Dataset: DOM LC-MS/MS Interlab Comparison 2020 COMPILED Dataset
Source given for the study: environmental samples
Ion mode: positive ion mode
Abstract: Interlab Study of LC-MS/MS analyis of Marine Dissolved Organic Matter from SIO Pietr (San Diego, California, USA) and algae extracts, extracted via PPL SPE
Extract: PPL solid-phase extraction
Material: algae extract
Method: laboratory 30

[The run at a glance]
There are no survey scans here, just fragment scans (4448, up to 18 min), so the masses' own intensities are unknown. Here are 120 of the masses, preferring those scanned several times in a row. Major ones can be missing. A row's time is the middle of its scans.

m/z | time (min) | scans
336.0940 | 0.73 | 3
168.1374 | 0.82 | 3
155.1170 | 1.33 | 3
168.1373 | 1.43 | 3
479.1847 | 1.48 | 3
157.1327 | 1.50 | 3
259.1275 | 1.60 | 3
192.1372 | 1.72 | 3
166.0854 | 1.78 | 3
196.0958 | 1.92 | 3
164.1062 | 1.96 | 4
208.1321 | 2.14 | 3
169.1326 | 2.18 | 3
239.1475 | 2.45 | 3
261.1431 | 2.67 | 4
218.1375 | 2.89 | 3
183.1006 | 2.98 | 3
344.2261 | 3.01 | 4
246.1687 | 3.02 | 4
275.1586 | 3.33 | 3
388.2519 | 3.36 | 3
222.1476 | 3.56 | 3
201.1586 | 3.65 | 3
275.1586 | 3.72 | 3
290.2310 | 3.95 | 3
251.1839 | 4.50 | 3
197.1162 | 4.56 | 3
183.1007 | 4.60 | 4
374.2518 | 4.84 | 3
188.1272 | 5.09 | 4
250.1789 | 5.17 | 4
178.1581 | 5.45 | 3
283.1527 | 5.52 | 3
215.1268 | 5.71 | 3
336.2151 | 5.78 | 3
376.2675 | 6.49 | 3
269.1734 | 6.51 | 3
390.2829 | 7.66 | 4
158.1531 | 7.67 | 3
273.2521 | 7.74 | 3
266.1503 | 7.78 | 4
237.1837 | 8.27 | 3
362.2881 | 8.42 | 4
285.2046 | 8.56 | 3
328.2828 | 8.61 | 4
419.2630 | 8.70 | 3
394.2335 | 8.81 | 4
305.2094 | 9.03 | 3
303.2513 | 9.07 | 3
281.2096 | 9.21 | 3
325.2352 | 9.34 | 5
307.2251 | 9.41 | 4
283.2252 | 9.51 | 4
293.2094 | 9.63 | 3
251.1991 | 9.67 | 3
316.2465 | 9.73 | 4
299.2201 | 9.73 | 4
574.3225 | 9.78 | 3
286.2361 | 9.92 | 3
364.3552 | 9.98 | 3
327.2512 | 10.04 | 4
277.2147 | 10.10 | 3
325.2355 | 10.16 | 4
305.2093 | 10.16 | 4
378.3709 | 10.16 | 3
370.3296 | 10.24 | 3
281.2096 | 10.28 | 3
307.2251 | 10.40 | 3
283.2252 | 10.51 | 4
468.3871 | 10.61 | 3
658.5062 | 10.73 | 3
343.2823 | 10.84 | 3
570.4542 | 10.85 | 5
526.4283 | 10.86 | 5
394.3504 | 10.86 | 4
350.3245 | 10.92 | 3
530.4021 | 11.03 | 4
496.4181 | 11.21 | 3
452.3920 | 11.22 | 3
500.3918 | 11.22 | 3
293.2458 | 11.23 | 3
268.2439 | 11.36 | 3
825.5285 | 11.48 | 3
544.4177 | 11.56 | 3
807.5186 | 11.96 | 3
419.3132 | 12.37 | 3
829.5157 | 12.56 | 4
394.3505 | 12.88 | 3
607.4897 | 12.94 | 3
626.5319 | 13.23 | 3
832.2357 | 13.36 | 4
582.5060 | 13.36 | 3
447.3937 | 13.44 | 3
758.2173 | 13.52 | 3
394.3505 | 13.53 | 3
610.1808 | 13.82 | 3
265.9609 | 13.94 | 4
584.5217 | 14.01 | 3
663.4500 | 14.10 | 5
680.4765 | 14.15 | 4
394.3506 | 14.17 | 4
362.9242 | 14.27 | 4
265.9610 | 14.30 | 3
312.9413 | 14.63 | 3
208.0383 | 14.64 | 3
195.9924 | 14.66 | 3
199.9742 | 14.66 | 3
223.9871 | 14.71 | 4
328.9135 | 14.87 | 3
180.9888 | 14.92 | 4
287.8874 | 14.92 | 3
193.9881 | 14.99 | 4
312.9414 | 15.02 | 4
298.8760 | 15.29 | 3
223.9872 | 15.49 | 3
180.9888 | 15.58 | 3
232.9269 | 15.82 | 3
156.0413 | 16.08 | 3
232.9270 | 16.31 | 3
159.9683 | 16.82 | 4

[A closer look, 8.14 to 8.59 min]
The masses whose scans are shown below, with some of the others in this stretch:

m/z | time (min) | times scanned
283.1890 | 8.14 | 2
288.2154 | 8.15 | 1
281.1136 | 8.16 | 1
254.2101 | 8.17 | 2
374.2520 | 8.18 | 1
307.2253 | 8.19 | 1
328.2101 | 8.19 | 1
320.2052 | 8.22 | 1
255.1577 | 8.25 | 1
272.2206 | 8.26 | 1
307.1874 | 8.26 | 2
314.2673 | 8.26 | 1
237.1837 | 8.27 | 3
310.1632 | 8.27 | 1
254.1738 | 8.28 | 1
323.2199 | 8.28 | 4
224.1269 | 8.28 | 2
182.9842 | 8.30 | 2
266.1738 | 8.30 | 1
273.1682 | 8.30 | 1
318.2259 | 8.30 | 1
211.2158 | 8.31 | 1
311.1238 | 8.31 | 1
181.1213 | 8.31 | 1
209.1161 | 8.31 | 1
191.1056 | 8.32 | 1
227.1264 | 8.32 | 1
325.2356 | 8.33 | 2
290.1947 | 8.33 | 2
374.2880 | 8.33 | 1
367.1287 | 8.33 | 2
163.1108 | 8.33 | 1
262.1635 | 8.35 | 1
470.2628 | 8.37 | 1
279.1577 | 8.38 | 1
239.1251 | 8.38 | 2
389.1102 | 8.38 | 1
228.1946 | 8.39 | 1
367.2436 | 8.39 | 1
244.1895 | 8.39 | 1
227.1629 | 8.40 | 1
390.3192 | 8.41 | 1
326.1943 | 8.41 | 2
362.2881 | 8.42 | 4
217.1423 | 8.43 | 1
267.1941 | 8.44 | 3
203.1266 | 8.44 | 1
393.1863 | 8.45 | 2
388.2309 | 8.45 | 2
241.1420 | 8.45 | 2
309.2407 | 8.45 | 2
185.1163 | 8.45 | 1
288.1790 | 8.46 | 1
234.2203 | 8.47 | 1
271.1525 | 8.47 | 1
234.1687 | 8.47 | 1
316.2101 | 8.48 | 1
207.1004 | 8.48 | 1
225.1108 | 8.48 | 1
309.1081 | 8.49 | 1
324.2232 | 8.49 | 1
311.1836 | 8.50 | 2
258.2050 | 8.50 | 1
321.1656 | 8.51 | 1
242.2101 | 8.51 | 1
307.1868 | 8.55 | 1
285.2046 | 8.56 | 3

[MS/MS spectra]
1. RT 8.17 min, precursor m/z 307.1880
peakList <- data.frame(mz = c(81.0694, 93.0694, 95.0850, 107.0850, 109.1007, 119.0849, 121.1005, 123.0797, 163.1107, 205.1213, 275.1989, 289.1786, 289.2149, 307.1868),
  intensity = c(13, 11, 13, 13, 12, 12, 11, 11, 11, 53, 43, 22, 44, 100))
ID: Best ion formula, uncertain: C18H27O4+. (p = 0.80).
Peak formulas, by exact mass:
81.0694 C6H9+
93.0694 C7H9+
95.0850 C7H11+
107.0850 C8H11+
109.1007 C8H13+ loss of C10H14O4
119.0849 C9H11+ loss of C9H16O4
121.1005 C9H13+ loss of C9H14O4
123.0797 C8H11O+ loss of C10H16O3
163.1107 C11H15O+ loss of C7H12O3
205.1213 C13H17O2+ loss of C5H10O2
289.1786 C18H25O3+ loss of H2O
307.1868 C18H27O4+ (precursor)

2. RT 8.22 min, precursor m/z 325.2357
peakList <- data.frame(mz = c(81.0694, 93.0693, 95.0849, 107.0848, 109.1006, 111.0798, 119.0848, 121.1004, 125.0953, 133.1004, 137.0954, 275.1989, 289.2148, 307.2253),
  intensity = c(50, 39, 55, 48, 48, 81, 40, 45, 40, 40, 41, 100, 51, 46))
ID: Mass differences fit H2O to 307.2253, 2 H2O to 289.2148. By mass alone: 137.0954 C9H13O+, 133.1004 C10H13+, 125.0953 C8H13O+, 121.1004 C9H13+, 119.0848 C9H11+, 111.0798 C7H11O+, 109.1006 C8H13+, 107.0848 C8H11+, 95.0849 C7H11+, 93.0693 C7H9+, 81.0694 C6H9+.

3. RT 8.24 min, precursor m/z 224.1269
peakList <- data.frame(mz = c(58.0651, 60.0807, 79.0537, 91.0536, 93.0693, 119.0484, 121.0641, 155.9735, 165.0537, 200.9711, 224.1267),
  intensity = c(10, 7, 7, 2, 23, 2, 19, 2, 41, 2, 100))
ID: The ion is C12H18NO3+. (p = 1.00).
Peak formulas, by exact mass:
58.0651 C3H8N+ loss of C9H10O3
60.0807 C3H10N+ loss of C9H8O3
79.0537 C6H7+ loss of C6H11NO3
93.0693 C7H9+ loss of C5H9NO3
119.0484 C8H7O+ loss of C4H11NO2
121.0641 C8H9O+ loss of C4H9NO2
165.0537 C9H9O3+ loss of C3H9N
224.1267 C12H18NO3+ (precursor)

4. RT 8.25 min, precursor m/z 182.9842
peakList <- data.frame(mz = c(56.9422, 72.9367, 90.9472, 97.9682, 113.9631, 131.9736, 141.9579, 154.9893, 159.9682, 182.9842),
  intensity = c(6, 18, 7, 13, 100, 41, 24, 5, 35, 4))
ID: Likely inorganic or metal-containing ion. (p = 0.80)

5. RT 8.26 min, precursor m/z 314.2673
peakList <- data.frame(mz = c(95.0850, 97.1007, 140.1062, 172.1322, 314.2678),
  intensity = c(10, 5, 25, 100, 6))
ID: The ion is C18H36NO3+. (p = 0.99).
Peak formulas, by exact mass:
95.0850 C7H11+
97.1007 C7H13+
140.1062 C8H14NO+ loss of C10H22O2
172.1322 C9H18NO2+ loss of C9H18O
314.2678 C18H36NO3+ (precursor)

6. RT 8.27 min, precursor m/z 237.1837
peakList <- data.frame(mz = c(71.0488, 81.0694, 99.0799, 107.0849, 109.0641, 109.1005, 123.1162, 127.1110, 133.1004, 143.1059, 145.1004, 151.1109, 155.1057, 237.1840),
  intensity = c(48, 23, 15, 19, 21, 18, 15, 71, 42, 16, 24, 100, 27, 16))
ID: The ion is C15H25O2+. (p = 1.00).
Peak formulas, by exact mass:
71.0488 C4H7O+ loss of C11H18O
81.0694 C6H9+ loss of C9H16O2
99.0799 C6H11O+ loss of C9H14O
107.0849 C8H11+ loss of C7H14O2
109.0641 C7H9O+ loss of C8H16O
109.1005 C8H13+ loss of C7H12O2
123.1162 C9H15+ loss of C6H10O2
127.1110 C8H15O+ loss of C7H10O
133.1004 C10H13+ loss of C5H12O2
143.1059 C8H15O2+ loss of C7H10
151.1109 C10H15O+ loss of C5H10O
155.1057 C9H15O2+ loss of C6H10
237.1840 C15H25O2+ (precursor)

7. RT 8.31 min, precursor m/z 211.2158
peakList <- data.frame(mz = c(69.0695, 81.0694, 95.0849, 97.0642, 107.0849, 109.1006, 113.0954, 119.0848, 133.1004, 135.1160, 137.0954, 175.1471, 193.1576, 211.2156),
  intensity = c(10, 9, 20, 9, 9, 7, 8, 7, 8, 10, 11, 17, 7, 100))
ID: By mass alone: 109.1006 C8H13+, 95.0849 C7H11+, 81.0694 C6H9+, 69.0695 C5H9+.

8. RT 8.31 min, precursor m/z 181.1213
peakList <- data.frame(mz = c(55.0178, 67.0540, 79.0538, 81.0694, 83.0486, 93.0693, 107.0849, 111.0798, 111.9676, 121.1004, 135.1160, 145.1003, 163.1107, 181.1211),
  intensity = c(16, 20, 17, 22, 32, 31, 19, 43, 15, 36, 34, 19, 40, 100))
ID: The ion is C11H17O2+. (p = 1.00).
Peak formulas, by exact mass:
55.0178 C3H3O+ loss of C8H14O
67.0540 C5H7+ loss of C6H10O2
79.0538 C6H7+ loss of C5H10O2
81.0694 C6H9+ loss of C5H8O2
83.0486 C5H7O+ loss of C6H10O
93.0693 C7H9+ loss of C4H8O2
107.0849 C8H11+ loss of C3H6O2
111.0798 C7H11O+ loss of C4H6O
121.1004 C9H13+ loss of C2H4O2
135.1160 C10H15+ loss of CH2O2
145.1003 C11H13+ loss of 2 H2O
163.1107 C11H15O+ loss of H2O
181.1211 C11H17O2+ (precursor)

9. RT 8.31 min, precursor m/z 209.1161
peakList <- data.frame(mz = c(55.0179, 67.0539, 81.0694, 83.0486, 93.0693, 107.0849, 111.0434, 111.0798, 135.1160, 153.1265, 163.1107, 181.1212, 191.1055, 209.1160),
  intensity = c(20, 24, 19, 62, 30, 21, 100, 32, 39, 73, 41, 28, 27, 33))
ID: The ion is C12H17O3+. (p = 1.00).
Peak formulas, by exact mass:
55.0179 C3H3O+ loss of C9H14O2
67.0539 C5H7+ loss of C7H10O3
81.0694 C6H9+ loss of C6H8O3
83.0486 C5H7O+ loss of C7H10O2
93.0693 C7H9+ loss of C5H8O3
107.0849 C8H11+ loss of C4H6O3
111.0434 C6H7O2+ loss of C6H10O
111.0798 C7H11O+ loss of C5H6O2
135.1160 C10H15+ loss of C2H2O3
153.1265 C10H17O+ loss of C2O2
163.1107 C11H15O+ loss of CH2O2
181.1212 C11H17O2+ loss of CO
191.1055 C12H15O2+ loss of H2O
209.1160 C12H17O3+ (precursor)

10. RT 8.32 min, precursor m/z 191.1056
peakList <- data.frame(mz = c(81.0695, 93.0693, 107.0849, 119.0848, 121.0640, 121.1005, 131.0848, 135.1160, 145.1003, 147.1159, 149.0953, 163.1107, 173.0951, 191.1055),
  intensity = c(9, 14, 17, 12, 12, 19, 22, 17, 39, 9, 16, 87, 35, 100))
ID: The ion is C12H15O2+. (p = 1.00).
Peak formulas, by exact mass:
81.0695 C6H9+ loss of C6H6O2
93.0693 C7H9+ loss of C5H6O2
107.0849 C8H11+ loss of C4H4O2
119.0848 C9H11+ loss of C3H4O2
121.0640 C8H9O+ loss of C4H6O
121.1005 C9H13+ loss of C3H2O2
131.0848 C10H11+ loss of C2H4O2
135.1160 C10H15+ loss of C2O2
145.1003 C11H13+ loss of CH2O2
147.1159 C11H15+ loss of CO2
149.0953 C10H13O+ loss of C2H2O
163.1107 C11H15O+ loss of CO
173.0951 C12H13O+ loss of H2O
191.1055 C12H15O2+ (precursor)

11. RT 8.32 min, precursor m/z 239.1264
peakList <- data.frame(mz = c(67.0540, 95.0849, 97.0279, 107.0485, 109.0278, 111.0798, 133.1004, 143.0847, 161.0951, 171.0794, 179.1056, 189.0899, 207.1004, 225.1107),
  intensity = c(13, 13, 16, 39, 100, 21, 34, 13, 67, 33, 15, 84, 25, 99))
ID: Ion C13H19O4+, likely [M+H]+ of C13H18O4; structure open. (p = 0.96).
Peak formulas, by exact mass:
67.0540 C5H7+ loss of C8H12O4
95.0849 C7H11+ loss of C6H8O4
97.0279 C5H5O2+ loss of C8H14O2
107.0485 C7H7O+ loss of C6H12O3
109.0278 C6H5O2+ loss of C7H14O2
111.0798 C7H11O+ loss of C6H8O3
133.1004 C10H13+ loss of C3H6O4
143.0847 C11H11+
161.0951 C11H13O+ loss of C2H6O3
171.0794 C12H11O+
179.1056 C11H15O2+ loss of C2H4O2
189.0899 C12H13O2+
207.1004 C12H15O3+ loss of CH4O
225.1107 C12H17O4+ loss of CH2

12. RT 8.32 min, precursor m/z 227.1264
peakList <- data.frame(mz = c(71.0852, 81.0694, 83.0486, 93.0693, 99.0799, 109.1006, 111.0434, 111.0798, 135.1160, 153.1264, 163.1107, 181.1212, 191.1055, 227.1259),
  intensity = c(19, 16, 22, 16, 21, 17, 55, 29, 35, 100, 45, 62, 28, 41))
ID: The ion is C12H19O4+. (p = 1.00).
Peak formulas, by exact mass:
71.0852 C5H11+ loss of C7H8O4
81.0694 C6H9+ loss of C6H10O4
83.0486 C5H7O+ loss of C7H12O3
93.0693 C7H9+ loss of C5H10O4
99.0799 C6H11O+ loss of C6H8O3
109.1006 C8H13+ loss of C4H6O4
111.0434 C6H7O2+ loss of C6H12O2
111.0798 C7H11O+ loss of C5H8O3
135.1160 C10H15+ loss of C2H4O4
153.1264 C10H17O+ loss of C2H2O3
163.1107 C11H15O+ loss of CH2O2 + H2O
181.1212 C11H17O2+ loss of CH2O2
191.1055 C12H15O2+ loss of 2 H2O
227.1259 C12H19O4+ (precursor)

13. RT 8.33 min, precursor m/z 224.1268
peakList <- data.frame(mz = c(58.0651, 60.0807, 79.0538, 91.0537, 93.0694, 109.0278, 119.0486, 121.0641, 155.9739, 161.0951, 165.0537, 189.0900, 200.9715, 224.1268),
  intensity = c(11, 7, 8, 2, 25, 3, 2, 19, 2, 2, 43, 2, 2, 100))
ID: The ion is C12H18NO3+. (p = 1.00).
Peak formulas, by exact mass:
58.0651 C3H8N+ loss of C9H10O3
60.0807 C3H10N+ loss of C9H8O3
79.0538 C6H7+ loss of C6H11NO3
91.0537 C7H7+ loss of C5H11NO3
93.0694 C7H9+ loss of C5H9NO3
109.0278 C6H5O2+ loss of C6H13NO
119.0486 C8H7O+ loss of C4H11NO2
121.0641 C8H9O+ loss of C4H9NO2
165.0537 C9H9O3+ loss of C3H9N
224.1268 C12H18NO3+ (precursor)

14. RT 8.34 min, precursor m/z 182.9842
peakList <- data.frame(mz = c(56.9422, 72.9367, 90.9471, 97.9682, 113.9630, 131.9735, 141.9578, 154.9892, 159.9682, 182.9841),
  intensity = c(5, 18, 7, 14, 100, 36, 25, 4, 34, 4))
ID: Likely inorganic or metal-containing ion. (p = 0.80)

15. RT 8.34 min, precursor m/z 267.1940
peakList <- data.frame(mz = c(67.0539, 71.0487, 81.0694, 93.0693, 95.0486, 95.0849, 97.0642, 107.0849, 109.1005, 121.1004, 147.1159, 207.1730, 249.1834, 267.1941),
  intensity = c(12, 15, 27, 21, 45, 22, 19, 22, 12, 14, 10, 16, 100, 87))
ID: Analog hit: FA 18:2;O3 | [M+H-2H2O]+ | delta -26.0157 | -C2H2. Ion formula C16H27O3+. The scaffold is a hypothesis.
Peak formulas, by exact mass:
67.0539 C5H7+
71.0487 C4H7O+ loss of C12H20O2
81.0694 C6H9+ loss of C10H18O3
93.0693 C7H9+ loss of C9H18O3
95.0486 C6H7O+ loss of C10H20O2
95.0849 C7H11+ loss of C9H16O3
97.0642 C6H9O+ loss of C10H18O2
107.0849 C8H11+ loss of C8H16O3
109.1005 C8H13+ loss of C8H14O3
121.1004 C9H13+ loss of C7H14O3
147.1159 C11H15+ loss of C5H12O3
249.1834 C16H25O2+ loss of H2O
267.1941 C16H27O3+ (precursor)

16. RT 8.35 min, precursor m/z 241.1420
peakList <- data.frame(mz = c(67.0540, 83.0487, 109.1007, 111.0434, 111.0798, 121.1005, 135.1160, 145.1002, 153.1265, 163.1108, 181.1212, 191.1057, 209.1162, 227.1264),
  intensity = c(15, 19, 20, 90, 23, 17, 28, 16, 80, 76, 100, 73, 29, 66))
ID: The ion is C13H21O4+. (p = 0.99).
Peak formulas, by exact mass:
67.0540 C5H7+ loss of C8H14O4
83.0487 C5H7O+ loss of C8H14O3
109.1007 C8H13+ loss of C5H8O4
111.0434 C6H7O2+ loss of C7H14O2
111.0798 C7H11O+ loss of C6H10O3
121.1005 C9H13+ loss of C4H8O4
135.1160 C10H15+ loss of C3H6O4
145.1002 C11H13+
153.1265 C10H17O+ loss of C3H4O3
163.1108 C11H15O+ loss of C2H6O3
181.1212 C11H17O2+ loss of C2H4O2
191.1057 C12H15O2+
209.1162 C12H17O3+ loss of CH4O
227.1264 C12H19O4+ loss of CH2

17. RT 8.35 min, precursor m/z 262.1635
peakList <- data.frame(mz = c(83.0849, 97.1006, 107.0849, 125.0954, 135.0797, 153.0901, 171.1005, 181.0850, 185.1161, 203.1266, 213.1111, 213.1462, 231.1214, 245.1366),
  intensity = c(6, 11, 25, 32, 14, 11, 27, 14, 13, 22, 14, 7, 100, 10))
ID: Ion C12H24NO5+, likely [M+NH4]+ of C12H20O5; structure open. (p = 0.98).
Peak formulas, by exact mass:
83.0849 C6H11+ loss of C6H13NO5
97.1006 C7H13+ loss of C5H11NO5
107.0849 C8H11+
125.0954 C8H13O+ loss of C4H11NO4
135.0797 C9H11O+
153.0901 C9H13O2+
171.1005 C9H15O3+ loss of C3H9NO2
181.0850 C10H13O3+
185.1161 C10H17O3+ loss of C2H7NO2
203.1266 C10H19O4+ loss of C2H5NO
213.1111 C11H17O4+
231.1214 C11H19O5+ loss of CH5N
245.1366 C12H21O5+ loss of NH3
Candidates for C12H20O5 [M+NH4]+, with the chance of each:
COC(=O)CCCCCCCC(=O)C(=O)OC (in silico), p=10%
other, p=90%

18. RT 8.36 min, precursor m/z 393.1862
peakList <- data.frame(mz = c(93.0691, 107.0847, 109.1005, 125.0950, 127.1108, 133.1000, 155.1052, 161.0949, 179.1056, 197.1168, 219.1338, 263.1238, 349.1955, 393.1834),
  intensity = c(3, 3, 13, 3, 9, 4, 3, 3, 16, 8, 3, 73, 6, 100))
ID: Formula candidates: C19H30NaO7+ 0.28. By mass alone: 133.1000 C10H13+, 127.1108 C8H15O+, 109.1005 C8H13+.

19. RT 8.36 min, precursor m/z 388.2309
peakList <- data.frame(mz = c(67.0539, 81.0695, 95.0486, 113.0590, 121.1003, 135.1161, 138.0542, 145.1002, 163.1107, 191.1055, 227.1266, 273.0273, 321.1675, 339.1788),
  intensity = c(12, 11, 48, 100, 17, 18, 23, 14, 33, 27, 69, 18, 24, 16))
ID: The ion is C19H34NO7+. (p = 1.00).
Peak formulas, by exact mass:
67.0539 C5H7+
81.0695 C6H9+
95.0486 C6H7O+
113.0590 C6H9O2+
121.1003 C9H13+
135.1161 C10H15+
145.1002 C11H13+
163.1107 C11H15O+
191.1055 C12H15O2+
227.1266 C12H19O4+ loss of C7H15NO3
321.1675 C18H25O5+
339.1788 C18H27O6+

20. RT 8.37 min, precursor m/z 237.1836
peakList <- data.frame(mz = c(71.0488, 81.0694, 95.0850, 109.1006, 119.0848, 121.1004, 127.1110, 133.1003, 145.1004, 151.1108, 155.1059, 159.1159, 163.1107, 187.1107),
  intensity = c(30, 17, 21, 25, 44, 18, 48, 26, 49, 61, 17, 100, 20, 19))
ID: The ion is C15H25O2+. (p = 1.00).
Peak formulas, by exact mass:
71.0488 C4H7O+ loss of C11H18O
81.0694 C6H9+ loss of C9H16O2
95.0850 C7H11+ loss of C8H14O2
109.1006 C8H13+ loss of C7H12O2
119.0848 C9H11+ loss of C6H14O2
121.1004 C9H13+ loss of C6H12O2
127.1110 C8H15O+ loss of C7H10O
133.1003 C10H13+ loss of C5H12O2
151.1108 C10H15O+ loss of C5H10O
155.1059 C9H15O2+ loss of C6H10
159.1159 C12H15+
163.1107 C11H15O+ loss of C4H10O

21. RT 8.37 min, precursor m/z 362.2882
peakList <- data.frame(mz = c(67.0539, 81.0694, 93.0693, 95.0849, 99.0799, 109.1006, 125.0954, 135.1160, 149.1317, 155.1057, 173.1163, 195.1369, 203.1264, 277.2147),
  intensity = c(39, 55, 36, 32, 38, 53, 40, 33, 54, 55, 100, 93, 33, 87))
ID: Ion C19H40NO5+, likely [M+NH4]+ of C19H36O5; structure open. (p = 0.97). Class: Fatty Acyls.
Peak formulas, by exact mass:
67.0539 C5H7+
81.0694 C6H9+
93.0693 C7H9+
95.0849 C7H11+
99.0799 C6H11O+
109.1006 C8H13+
125.0954 C8H13O+
135.1160 C10H15+
149.1317 C11H17+
155.1057 C9H15O2+
173.1163 C9H17O3+ loss of C10H23NO2
195.1369 C12H19O2+
203.1264 C10H19O4+ loss of C9H21NO
277.2147 C18H29O2+

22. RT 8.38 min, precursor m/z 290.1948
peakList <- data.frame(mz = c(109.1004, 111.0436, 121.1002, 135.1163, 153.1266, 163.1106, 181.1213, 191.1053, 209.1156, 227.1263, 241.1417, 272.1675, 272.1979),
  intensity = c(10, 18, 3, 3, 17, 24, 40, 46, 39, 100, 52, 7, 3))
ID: Ion C14H28NO5+, likely [M+NH4]+ of C14H24O5; structure open. (p = 0.99).
Peak formulas, by exact mass:
109.1004 C8H13+ loss of C6H15NO5
111.0436 C6H7O2+
153.1266 C10H17O+ loss of C4H11NO4
163.1106 C11H15O+
181.1213 C11H17O2+
191.1053 C12H15O2+
209.1156 C12H17O3+
227.1263 C12H19O4+
241.1417 C13H21O4+

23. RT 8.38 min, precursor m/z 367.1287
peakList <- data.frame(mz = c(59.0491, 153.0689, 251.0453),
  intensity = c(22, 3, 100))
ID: Ion C18H24O6P+, likely [M+H]+ of C18H23O6P; structure open. (p = 0.98). Class: Organic phosphoric acids and derivatives.
Peak formulas, by exact mass:
59.0491 C3H7O+
251.0453 C12H12O4P+ loss of C6H12O2

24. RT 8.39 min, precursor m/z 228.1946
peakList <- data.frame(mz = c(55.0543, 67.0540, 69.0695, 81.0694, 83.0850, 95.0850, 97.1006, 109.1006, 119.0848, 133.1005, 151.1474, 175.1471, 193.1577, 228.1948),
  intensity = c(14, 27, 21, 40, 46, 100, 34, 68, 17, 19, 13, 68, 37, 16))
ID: The ion is C13H26NO2+. (p = 1.00). Class: Fatty Acyls.
Peak formulas, by exact mass:
55.0543 C4H7+ loss of C9H19NO2
67.0540 C5H7+ loss of C8H19NO2
69.0695 C5H9+ loss of C8H17NO2
81.0694 C6H9+ loss of C7H17NO2
83.0850 C6H11+ loss of C7H15NO2
95.0850 C7H11+ loss of C6H15NO2
97.1006 C7H13+ loss of C6H13NO2
109.1006 C8H13+ loss of C5H13NO2
119.0848 C9H11+
133.1005 C10H13+
151.1474 C11H19+ loss of C2H7NO2
175.1471 C13H19+ loss of 2 H2O + NH3
193.1577 C13H21O+ loss of H2O + NH3
228.1948 C13H26NO2+ (precursor)

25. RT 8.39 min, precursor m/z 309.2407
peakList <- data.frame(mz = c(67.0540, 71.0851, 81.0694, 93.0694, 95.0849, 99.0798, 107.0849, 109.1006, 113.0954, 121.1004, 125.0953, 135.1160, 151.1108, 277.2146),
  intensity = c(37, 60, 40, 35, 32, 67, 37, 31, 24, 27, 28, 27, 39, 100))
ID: The ion is C19H33O3+. (p = 1.00).
Peak formulas, by exact mass:
67.0540 C5H7+
71.0851 C5H11+
81.0694 C6H9+
93.0694 C7H9+
95.0849 C7H11+
99.0798 C6H11O+
107.0849 C8H11+
109.1006 C8H13+
113.0954 C7H13O+ loss of C12H20O2
121.1004 C9H13+ loss of C10H20O3
125.0953 C8H13O+ loss of C11H20O2
135.1160 C10H15+ loss of C9H18O3
151.1108 C10H15O+ loss of C9H18O2
277.2146 C18H29O2+ loss of CH4O

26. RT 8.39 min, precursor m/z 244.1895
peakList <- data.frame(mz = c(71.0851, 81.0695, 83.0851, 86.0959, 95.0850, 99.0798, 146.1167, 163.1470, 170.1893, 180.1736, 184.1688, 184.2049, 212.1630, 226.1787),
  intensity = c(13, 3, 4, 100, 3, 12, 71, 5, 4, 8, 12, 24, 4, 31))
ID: Ion C13H26NO3+, likely [M+H]+ of C13H25NO3; structure open. (p = 1.00). Class: Carboxylic acids and derivatives.
Peak formulas, by exact mass:
71.0851 C5H11+ loss of C8H15NO3
86.0959 C5H12N+ loss of C8H14O3
99.0798 C6H11O+ loss of C7H15NO2
146.1167 C7H16NO2+ loss of C6H10O
163.1470 C12H19+
180.1736 C12H22N+ loss of CH2O2 + H2O
184.1688 C11H22NO+ loss of C2H4O2
226.1787 C13H24NO2+ loss of H2O

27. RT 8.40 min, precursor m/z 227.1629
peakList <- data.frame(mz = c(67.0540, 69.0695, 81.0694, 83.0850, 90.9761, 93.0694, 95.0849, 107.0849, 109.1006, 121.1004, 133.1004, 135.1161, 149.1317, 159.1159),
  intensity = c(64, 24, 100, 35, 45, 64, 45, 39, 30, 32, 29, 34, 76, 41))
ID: The ion is C13H23O3+. (p = 1.00). Class: Fatty Acyls.
Peak formulas, by exact mass:
67.0540 C5H7+ loss of C8H16O3
69.0695 C5H9+ loss of C8H14O3
81.0694 C6H9+ loss of C7H14O3
83.0850 C6H11+ loss of C7H12O3
93.0694 C7H9+ loss of C6H14O3
95.0849 C7H11+ loss of C6H12O3
107.0849 C8H11+ loss of C5H12O3
109.1006 C8H13+ loss of C5H10O3
121.1004 C9H13+ loss of C4H10O3
133.1004 C10H13+
135.1161 C10H15+ loss of C3H8O3
149.1317 C11H17+ loss of C2H6O3
159.1159 C12H15+

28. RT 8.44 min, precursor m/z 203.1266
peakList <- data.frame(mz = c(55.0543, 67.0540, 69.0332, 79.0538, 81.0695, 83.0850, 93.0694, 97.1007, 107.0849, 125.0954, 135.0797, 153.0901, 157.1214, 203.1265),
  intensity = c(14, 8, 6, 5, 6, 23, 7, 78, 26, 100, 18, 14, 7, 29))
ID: The ion is C10H19O4+. May be an in-source fragment. (p = 1.00).
Peak formulas, by exact mass:
55.0543 C4H7+ loss of C6H12O4
67.0540 C5H7+ loss of C5H12O4
69.0332 C4H5O+ loss of C6H14O3
79.0538 C6H7+
81.0695 C6H9+ loss of C4H10O4
83.0850 C6H11+ loss of C4H8O4
93.0694 C7H9+
97.1007 C7H13+ loss of C3H6O4
107.0849 C8H11+
125.0954 C8H13O+ loss of C2H6O3
135.0797 C9H11O+
153.0901 C9H13O2+
157.1214 C9H17O2+ loss of CH2O2
203.1265 C10H19O4+ (precursor)

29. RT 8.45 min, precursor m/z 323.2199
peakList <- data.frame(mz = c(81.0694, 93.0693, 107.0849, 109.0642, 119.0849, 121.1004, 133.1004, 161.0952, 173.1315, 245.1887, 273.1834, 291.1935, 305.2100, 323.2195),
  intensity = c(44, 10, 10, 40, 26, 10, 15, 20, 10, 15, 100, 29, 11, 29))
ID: The ion is C19H31O4+. (p = 1.00).
Peak formulas, by exact mass:
81.0694 C6H9+
93.0693 C7H9+
107.0849 C8H11+
109.0642 C7H9O+
119.0849 C9H11+
121.1004 C9H13+
133.1004 C10H13+ loss of C9H18O4
161.0952 C11H13O+ loss of C8H18O3
173.1315 C13H17+ loss of C6H14O4
245.1887 C17H25O+ loss of C2H6O3
273.1834 C18H25O2+
291.1935 C18H27O3+ loss of CH4O
305.2100 C19H29O3+ loss of H2O
323.2195 C19H31O4+ (precursor)

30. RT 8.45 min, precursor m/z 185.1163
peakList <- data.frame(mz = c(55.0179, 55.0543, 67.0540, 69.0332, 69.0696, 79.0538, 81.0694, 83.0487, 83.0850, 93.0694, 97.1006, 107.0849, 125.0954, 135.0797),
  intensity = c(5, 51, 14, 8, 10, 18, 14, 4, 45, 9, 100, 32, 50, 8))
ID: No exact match. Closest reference: Azelaic acid, O=C(O)CCCCCCCC(=O)O ([M+H-H2O]+ 171.1016), shifted by +14.0157 (+CH2). Ion formula C10H17O3+. Suggests one more CH2 (methylated form or homolog). The link is tentative.
Peak formulas, by exact mass:
55.0179 C3H3O+ loss of C7H14O2
55.0543 C4H7+ loss of C6H10O3
67.0540 C5H7+ loss of C5H10O3
69.0332 C4H5O+ loss of C6H12O2
69.0696 C5H9+ loss of C5H8O3
79.0538 C6H7+ loss of C4H10O3
81.0694 C6H9+ loss of C4H8O3
83.0487 C5H7O+ loss of C5H10O2
83.0850 C6H11+ loss of C4H6O3
93.0694 C7H9+ loss of C3H8O3
97.1006 C7H13+ loss of C3H4O3
107.0849 C8H11+ loss of C2H6O3
125.0954 C8H13O+ loss of C2H4O2
135.0797 C9H11O+

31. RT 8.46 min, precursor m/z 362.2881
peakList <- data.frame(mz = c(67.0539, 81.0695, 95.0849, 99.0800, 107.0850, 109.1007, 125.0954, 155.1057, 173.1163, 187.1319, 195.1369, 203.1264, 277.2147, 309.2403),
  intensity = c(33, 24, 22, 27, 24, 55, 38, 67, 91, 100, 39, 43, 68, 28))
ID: Ion C19H40NO5+, likely [M+NH4]+ of C19H36O5; structure open. (p = 0.98). Class: Fatty Acyls.
Peak formulas, by exact mass:
67.0539 C5H7+
81.0695 C6H9+
95.0849 C7H11+
99.0800 C6H11O+
107.0850 C8H11+
109.1007 C8H13+
125.0954 C8H13O+
155.1057 C9H15O2+
173.1163 C9H17O3+ loss of C10H23NO2
187.1319 C10H19O3+ loss of C9H21NO2
195.1369 C12H19O2+
203.1264 C10H19O4+ loss of C9H21NO
277.2147 C18H29O2+
309.2403 C19H33O3+ loss of 2 H2O + NH3

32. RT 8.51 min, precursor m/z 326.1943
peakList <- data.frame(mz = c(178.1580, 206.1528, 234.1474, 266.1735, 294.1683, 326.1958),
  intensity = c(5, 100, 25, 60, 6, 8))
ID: The ion is C17H28NO5+. (p = 0.98). Class: Carboxylic acids and derivatives.
Peak formulas, by exact mass:
178.1580 C12H20N+ loss of C5H8O5
206.1528 C13H20NO+ loss of C4H8O4
234.1474 C14H20NO2+ loss of C3H8O3
266.1735 C15H24NO3+ loss of C2H4O2
294.1683 C16H24NO4+ loss of CH4O
326.1958 C17H28NO5+ (precursor)

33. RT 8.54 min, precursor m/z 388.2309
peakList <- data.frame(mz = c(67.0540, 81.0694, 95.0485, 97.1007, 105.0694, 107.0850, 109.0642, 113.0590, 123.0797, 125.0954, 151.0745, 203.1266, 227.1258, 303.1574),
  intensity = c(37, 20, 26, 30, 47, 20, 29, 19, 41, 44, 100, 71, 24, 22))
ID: Ion C19H34NO7+, likely [M+NH4]+ of C19H30O7; structure open. (p = 0.99).
Peak formulas, by exact mass:
67.0540 C5H7+
81.0694 C6H9+
95.0485 C6H7O+
97.1007 C7H13+
105.0694 C8H9+
107.0850 C8H11+
109.0642 C7H9O+
113.0590 C6H9O2+
123.0797 C8H11O+
125.0954 C8H13O+
151.0745 C9H11O2+
203.1266 C10H19O4+ loss of C9H15NO3
227.1258 C12H19O4+ loss of C7H15NO3
303.1574 C18H23O4+

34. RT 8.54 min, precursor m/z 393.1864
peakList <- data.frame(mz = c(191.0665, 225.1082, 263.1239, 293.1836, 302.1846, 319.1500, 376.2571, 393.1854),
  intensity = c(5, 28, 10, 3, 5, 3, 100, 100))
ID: Appears at about the same time as scan 33, and the two masses fit one molecule, C19H30O7, as [M+NH4]+ there and [M+Na]+ here. The ion is then C19H30NaO7+.

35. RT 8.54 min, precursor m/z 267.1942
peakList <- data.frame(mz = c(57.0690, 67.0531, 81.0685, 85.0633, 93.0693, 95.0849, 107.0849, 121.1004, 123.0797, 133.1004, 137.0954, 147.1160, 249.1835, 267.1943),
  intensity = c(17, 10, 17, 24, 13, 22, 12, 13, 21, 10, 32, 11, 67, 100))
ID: Ion C16H27O3+, likely [M+H]+ of C16H26O3; structure open. (p = 0.81).
Peak formulas, by exact mass:
57.0690 C4H9+
67.0531 C5H7+
81.0685 C6H9+ loss of C10H18O3
93.0693 C7H9+ loss of C9H18O3
95.0849 C7H11+ loss of C9H16O3
107.0849 C8H11+ loss of C8H16O3
121.1004 C9H13+ loss of C7H14O3
123.0797 C8H11O+ loss of C8H16O2
133.1004 C10H13+ loss of C6H14O3
137.0954 C9H13O+ loss of C7H14O2
147.1160 C11H15+ loss of C5H12O3
249.1835 C16H25O2+ loss of H2O
267.1943 C16H27O3+ (precursor)
Candidates for C16H26O3 [M+H]+, with the chance of each:
9-(5-propylfuran-2-yl)nonanoic acid, CCCc1ccc(CCCCCCCCC(=O)O)o1, p=24%
5-Butyl-2-furanoctanoic acid, CCCCc1ccc(CCCCCCCC(=O)O)o1, p=13%
other, p=63%

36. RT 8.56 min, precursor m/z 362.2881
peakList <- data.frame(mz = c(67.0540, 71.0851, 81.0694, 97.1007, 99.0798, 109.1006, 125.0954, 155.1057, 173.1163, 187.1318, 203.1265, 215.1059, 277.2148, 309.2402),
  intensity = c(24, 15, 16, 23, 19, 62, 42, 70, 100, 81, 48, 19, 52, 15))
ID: Ion C19H40NO5+, likely [M+NH4]+ of C19H36O5; structure open. (p = 0.96). Class: Fatty Acyls.
Peak formulas, by exact mass:
67.0540 C5H7+
71.0851 C5H11+
81.0694 C6H9+
97.1007 C7H13+
99.0798 C6H11O+
109.1006 C8H13+
125.0954 C8H13O+
155.1057 C9H15O2+
173.1163 C9H17O3+ loss of C10H23NO2
187.1318 C10H19O3+ loss of C9H21NO2
203.1265 C10H19O4+ loss of C9H21NO
277.2148 C18H29O2+
309.2402 C19H33O3+ loss of 2 H2O + NH3

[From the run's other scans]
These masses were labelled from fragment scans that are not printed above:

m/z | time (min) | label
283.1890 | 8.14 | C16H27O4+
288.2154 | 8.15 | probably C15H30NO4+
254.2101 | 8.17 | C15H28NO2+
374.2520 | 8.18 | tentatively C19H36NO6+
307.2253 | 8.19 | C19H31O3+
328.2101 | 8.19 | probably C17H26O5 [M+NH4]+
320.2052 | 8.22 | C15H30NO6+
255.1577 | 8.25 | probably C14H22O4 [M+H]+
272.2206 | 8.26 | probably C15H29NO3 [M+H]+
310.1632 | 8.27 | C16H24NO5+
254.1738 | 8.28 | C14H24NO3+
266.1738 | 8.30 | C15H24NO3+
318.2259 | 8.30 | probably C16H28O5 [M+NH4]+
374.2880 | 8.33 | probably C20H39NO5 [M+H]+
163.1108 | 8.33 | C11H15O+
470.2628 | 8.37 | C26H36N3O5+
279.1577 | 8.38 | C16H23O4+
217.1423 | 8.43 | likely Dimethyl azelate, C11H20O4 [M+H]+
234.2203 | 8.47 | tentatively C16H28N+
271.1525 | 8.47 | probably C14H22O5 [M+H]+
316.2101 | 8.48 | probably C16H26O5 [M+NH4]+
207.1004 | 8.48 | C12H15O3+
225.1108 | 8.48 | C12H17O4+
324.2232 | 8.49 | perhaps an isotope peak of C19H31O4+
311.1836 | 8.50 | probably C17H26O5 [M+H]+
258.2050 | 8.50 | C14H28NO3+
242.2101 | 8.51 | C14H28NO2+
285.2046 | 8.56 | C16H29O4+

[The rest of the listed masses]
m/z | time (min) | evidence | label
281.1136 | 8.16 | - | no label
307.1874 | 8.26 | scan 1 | tentatively C18H27O4+
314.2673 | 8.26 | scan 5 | C18H36NO3+
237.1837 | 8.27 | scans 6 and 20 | C15H25O2+
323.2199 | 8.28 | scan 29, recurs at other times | C19H31O4+ (perhaps background, or a peak's tail)
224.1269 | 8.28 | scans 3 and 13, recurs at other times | C12H18NO3+ (perhaps background, or a peak's tail)
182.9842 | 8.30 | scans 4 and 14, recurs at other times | probably an inorganic or metal-containing ion (perhaps background, or a peak's tail)
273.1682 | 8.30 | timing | probably [M+H]+ of the molecule that gives 290.1947 (C14H24O5)
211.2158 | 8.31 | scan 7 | no label
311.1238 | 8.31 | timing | probably [M+K]+ of the molecule that gives 290.1947 (C14H24O5)
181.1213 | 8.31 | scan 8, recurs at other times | C11H17O2+ (perhaps background, or a peak's tail)
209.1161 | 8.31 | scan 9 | C12H17O3+
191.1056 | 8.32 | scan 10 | C12H15O2+
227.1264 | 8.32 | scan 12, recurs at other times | C12H19O4+ (perhaps background, or a peak's tail)
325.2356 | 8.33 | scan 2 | no label
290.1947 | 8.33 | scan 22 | probably C14H24O5 [M+NH4]+
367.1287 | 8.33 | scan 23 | probably C18H23O6P [M+H]+
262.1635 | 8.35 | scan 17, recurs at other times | probably C12H20O5 [M+NH4]+ (perhaps background, or a peak's tail)
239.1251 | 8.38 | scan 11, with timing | probably C13H18O4 [M+H]+, though it may just be [M+Na]+ of the molecule that gives 217.1423 (likely Dimethyl azelate)
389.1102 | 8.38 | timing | probably [M+Na]+ of the molecule that gives 367.1287 (C18H23O6P)
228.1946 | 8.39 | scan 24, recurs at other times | C13H26NO2+ (perhaps background, or a peak's tail)
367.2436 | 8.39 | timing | probably [M+Na]+ of the molecule that gives 362.2881 (C19H36O5)
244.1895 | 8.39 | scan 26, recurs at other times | probably C13H25NO3 [M+H]+ (perhaps background, or a peak's tail)
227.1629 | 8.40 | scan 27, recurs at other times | C13H23O3+ (perhaps background, or a peak's tail)
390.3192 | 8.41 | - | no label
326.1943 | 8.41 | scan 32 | C17H28NO5+
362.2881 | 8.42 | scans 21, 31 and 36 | probably C19H36O5 [M+NH4]+
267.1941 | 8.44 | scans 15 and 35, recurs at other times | probably C16H26O3 [M+H]+ (perhaps background, or a peak's tail)
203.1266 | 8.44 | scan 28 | C10H19O4+
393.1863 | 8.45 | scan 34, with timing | probably [M+Na]+ of the molecule that gives 388.2309 (C19H30O7)
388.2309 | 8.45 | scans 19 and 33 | probably C19H30O7 [M+NH4]+
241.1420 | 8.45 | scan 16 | C13H21O4+
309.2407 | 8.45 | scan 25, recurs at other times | C19H33O3+ (perhaps background, or a peak's tail)
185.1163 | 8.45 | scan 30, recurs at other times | C10H17O3+ (perhaps background, or a peak's tail)
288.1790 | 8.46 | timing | probably [M+NH4]+ of the molecule that gives 271.1525 (C14H22O5)
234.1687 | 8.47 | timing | probably [M+NH4]+ of the molecule that gives 217.1423 (likely Dimethyl azelate)
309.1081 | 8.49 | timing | probably [M+K]+ of the molecule that gives 271.1525 (C14H22O5)
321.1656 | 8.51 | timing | probably [M+Na]+ of the molecule that gives 316.2101 (C16H26O5)
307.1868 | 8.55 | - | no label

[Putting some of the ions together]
- At 8.33 min, 3 masses probably come from one molecule, C14H24O5: 290.1947 [M+NH4]+, 273.1682 [M+H]+ and 311.1238 [M+K]+.
- At 8.33 min, 2 masses probably come from one molecule, C18H23O6P: 367.1287 [M+H]+ and 389.1102 [M+Na]+.
- At 8.42 min, 2 masses probably come from one molecule, C19H36O5: 362.2881 [M+NH4]+ and 367.2436 [M+Na]+.
- At 8.43 min, 2 masses probably come from one molecule, likely Dimethyl azelate (C11H20O4): 217.1423 [M+H]+ and 234.1687 [M+NH4]+.
- At 8.45 min, 2 masses probably come from one molecule, C19H30O7: 388.2309 [M+NH4]+ and 393.1863 [M+Na]+.
- At 8.47 min, 3 masses probably come from one molecule, C14H22O5: 271.1525 [M+H]+, 288.1790 [M+NH4]+ and 309.1081 [M+K]+.
- At 8.48 min, 2 masses probably come from one molecule, C16H26O5: 316.2101 [M+NH4]+ and 321.1656 [M+Na]+.